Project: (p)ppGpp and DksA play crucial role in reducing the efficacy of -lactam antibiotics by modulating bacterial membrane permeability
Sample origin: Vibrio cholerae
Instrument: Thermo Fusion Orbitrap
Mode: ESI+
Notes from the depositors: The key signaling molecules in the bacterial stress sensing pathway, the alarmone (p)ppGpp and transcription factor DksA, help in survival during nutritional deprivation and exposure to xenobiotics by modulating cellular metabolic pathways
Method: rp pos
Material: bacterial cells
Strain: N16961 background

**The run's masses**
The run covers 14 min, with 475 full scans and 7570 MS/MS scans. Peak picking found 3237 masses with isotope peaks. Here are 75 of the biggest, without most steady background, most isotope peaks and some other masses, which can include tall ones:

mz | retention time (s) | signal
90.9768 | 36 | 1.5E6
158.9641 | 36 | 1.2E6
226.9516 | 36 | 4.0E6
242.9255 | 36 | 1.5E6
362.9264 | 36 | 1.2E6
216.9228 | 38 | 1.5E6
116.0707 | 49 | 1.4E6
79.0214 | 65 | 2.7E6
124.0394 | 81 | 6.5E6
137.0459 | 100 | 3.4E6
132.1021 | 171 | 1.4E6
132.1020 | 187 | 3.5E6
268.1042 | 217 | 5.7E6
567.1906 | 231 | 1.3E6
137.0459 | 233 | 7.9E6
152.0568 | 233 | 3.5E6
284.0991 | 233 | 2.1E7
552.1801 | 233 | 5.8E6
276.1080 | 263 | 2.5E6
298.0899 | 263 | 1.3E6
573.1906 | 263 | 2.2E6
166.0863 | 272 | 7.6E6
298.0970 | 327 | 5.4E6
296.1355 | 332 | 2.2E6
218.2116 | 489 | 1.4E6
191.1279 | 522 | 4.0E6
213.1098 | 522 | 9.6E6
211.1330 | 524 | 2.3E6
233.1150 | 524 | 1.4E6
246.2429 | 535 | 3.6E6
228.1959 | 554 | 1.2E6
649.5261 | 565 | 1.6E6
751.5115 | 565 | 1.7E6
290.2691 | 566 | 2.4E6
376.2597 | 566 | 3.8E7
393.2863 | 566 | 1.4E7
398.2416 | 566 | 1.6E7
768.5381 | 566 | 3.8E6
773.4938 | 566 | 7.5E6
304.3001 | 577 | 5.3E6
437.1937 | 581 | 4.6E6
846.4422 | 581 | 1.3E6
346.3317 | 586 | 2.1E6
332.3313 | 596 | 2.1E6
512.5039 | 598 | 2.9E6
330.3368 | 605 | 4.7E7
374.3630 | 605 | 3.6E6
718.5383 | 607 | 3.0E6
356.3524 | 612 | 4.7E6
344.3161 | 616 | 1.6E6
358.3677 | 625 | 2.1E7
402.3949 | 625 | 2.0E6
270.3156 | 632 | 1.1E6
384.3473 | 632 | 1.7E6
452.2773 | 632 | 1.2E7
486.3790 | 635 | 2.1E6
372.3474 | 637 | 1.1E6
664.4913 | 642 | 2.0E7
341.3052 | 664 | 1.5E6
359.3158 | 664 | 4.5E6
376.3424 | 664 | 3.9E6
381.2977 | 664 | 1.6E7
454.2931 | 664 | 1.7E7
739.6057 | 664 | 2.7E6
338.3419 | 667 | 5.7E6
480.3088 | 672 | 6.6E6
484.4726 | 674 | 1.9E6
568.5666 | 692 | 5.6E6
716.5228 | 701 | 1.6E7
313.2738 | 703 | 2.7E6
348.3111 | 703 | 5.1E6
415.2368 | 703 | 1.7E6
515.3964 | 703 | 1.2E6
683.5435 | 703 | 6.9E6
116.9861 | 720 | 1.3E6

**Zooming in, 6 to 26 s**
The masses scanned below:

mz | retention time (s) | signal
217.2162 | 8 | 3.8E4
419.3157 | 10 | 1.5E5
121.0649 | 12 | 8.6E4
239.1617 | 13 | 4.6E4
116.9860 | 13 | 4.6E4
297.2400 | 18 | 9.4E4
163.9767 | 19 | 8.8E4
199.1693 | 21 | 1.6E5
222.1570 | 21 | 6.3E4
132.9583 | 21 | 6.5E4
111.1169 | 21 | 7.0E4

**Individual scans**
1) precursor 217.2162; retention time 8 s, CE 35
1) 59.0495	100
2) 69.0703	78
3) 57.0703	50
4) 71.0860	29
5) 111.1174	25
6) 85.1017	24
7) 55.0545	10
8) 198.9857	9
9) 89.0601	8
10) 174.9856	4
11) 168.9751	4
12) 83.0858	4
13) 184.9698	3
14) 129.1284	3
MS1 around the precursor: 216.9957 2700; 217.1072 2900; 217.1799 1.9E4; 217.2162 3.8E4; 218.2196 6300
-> C13H29O2+; most likely C13H28O2 as [M+H]+. No structure assigned.
Peak formulas, by exact mass: 55.0545: C4H7+; 57.0703: C4H9+; 59.0495: C3H7O+; 69.0703: C5H9+; 71.0860: C5H11+; 85.1017: C6H13+; 111.1174: C8H15+

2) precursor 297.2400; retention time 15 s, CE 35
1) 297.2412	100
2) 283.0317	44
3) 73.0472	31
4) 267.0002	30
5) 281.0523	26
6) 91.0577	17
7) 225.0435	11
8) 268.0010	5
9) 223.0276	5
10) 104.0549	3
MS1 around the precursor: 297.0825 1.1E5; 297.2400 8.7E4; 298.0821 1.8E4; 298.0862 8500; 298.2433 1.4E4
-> Ion formula C16H34NaO3+; adduct and structure open. This ion alone may not settle the call. Some main peaks are unassigned, so the spectrum may be mixed. The spectrum may be mixed.

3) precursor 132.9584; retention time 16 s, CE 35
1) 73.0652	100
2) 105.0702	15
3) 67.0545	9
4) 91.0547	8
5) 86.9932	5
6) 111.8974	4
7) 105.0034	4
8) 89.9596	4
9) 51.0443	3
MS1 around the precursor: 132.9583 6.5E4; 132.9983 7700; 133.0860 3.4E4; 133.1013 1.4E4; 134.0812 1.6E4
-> No confident formula. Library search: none.

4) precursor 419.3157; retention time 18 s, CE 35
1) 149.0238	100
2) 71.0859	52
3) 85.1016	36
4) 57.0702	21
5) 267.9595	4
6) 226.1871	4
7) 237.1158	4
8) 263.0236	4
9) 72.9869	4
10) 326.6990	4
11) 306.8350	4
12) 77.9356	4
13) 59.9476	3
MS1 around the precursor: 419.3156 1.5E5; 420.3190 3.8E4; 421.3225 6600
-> Formula candidates: C26H43O4+ 0.87. The first would be C26H42O4 as [M+H]+. Assuming C26H43O4+: assigned ions: 149.0238 C8H5O3+, 85.1016 C6H13+, 71.0859 C5H11+, 57.0702 C4H9+. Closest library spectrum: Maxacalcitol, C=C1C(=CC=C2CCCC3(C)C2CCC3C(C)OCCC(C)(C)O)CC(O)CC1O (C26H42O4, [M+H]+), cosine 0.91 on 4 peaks; too weak to name it.

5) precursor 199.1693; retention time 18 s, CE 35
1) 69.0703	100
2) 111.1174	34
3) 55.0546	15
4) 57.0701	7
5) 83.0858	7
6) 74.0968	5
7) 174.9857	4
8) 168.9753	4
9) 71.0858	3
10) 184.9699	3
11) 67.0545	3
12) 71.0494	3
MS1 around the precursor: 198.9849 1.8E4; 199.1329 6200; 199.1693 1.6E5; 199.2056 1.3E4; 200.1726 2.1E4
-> C12H23O2+; most likely C12H22O2 as [M+H]+. No structure assigned.
Peak formulas, by exact mass: 55.0546: C4H7+; 57.0701: C4H9+; 69.0703: C5H9+; 83.0858: C6H11+; 111.1174: C8H15+

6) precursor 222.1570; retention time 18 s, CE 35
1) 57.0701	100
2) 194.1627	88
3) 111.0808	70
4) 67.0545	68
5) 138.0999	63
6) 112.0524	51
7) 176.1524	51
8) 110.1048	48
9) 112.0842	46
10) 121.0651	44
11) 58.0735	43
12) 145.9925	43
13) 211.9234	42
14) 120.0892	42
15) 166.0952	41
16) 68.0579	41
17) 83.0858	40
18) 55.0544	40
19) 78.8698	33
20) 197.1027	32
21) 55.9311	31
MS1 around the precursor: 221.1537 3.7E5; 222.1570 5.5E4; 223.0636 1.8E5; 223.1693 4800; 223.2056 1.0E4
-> Ion formula C14H21O2+; adduct and structure open. What was isolated is the M+1 isotope of that ion.

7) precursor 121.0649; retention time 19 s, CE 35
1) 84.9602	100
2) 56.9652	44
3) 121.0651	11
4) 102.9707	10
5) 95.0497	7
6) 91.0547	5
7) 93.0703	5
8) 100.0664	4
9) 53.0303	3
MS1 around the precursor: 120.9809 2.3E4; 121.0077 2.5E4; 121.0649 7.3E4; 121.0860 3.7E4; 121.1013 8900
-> Ion formula C8H9O+; adduct and structure open. Possibly formed in the source. Some main peaks are unassigned, so the spectrum may be mixed. The spectrum may be mixed.

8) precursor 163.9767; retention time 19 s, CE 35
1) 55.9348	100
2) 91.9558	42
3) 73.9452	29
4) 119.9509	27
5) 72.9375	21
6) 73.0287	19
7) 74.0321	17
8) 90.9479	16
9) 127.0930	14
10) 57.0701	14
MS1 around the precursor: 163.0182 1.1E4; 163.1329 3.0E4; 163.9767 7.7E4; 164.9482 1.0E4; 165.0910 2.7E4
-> Likely inorganic or metal-containing ion.

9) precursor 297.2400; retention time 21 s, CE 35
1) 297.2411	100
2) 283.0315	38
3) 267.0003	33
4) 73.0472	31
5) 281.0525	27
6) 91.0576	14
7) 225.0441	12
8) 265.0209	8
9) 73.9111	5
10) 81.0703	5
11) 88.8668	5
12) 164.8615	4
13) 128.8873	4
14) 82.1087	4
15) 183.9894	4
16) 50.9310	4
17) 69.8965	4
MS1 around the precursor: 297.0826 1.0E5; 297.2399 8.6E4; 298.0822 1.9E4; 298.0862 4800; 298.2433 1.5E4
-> Ion formula C16H34NaO3+; adduct and structure open. This ion alone may not settle the call. Some main peaks are unassigned, so the spectrum may be mixed. The spectrum may be mixed.

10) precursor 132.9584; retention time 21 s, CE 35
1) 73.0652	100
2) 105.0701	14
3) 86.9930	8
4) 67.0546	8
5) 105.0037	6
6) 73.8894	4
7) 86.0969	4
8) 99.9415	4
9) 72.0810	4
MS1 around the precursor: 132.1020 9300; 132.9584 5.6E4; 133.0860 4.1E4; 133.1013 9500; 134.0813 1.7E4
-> No confident formula. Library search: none. The spectrum may be mixed.

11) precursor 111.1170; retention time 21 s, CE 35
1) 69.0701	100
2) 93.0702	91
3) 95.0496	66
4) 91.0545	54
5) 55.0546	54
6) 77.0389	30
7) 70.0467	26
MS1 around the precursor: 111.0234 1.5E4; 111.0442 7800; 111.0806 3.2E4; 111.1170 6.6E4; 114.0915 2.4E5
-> Ion formula C8H15+; adduct and structure open.

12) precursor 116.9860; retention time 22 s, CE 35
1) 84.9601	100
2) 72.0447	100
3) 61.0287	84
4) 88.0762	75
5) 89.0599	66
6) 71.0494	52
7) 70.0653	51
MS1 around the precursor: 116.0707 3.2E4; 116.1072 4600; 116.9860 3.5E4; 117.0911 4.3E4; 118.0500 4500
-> Likely inorganic or metal-containing ion. This scan alone may not settle the call. The spectrum may be mixed.

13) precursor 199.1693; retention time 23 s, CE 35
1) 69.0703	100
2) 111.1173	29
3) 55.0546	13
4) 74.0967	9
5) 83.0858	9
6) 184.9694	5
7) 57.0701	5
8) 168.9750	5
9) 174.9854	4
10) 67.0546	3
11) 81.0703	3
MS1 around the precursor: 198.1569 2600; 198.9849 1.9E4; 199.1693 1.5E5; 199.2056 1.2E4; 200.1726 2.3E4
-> C12H23O2+; most likely C12H22O2 as [M+H]+. No structure assigned.
Peak formulas, by exact mass: 55.0546: C4H7+; 57.0701: C4H9+; 69.0703: C5H9+; 83.0858: C6H11+; 111.1173: C8H15+

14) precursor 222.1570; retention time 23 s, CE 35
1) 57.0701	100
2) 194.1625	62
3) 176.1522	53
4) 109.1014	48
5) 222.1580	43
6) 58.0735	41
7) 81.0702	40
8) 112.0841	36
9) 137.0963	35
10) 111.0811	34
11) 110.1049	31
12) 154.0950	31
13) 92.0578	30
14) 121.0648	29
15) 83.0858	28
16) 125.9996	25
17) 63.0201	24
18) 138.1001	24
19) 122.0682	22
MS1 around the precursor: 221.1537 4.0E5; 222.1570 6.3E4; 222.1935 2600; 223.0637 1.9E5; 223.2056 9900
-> Ion formula C14H21O2+; adduct and structure open. What was isolated is the M+1 isotope of that ion.

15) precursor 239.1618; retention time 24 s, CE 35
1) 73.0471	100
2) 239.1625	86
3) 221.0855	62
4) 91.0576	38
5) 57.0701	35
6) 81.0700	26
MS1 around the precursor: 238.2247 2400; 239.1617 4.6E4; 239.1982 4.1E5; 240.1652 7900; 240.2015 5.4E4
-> Likely siloxane background ion. This scan alone may not settle the call. The spectrum may be mixed.

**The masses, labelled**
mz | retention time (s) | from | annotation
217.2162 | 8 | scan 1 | probably C13H28O2 [M+H]+
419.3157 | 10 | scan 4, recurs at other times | unknown (perhaps background, or a peak's tail)
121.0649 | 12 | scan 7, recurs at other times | probably C8H9O+ (the spectrum may be mixed) (perhaps background, or a peak's tail)
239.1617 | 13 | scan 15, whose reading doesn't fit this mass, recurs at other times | unknown (perhaps background, or a peak's tail)
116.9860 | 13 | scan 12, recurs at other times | probably an inorganic or metal-containing ion (perhaps background, or a peak's tail)
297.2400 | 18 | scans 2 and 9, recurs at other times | probably C16H34NaO3+ (the spectrum may be mixed) (perhaps background, or a peak's tail)
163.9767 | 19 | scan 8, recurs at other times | probably an inorganic or metal-containing ion (perhaps background, or a peak's tail)
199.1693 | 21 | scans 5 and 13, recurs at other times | probably C12H22O2 [M+H]+ (perhaps background, or a peak's tail)
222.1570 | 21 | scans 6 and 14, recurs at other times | perhaps an isotope peak of C14H21O2+ (perhaps background, or a peak's tail)
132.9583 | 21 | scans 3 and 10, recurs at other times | unknown (perhaps background, or a peak's tail)
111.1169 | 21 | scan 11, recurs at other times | probably C8H15+ (perhaps background, or a peak's tail)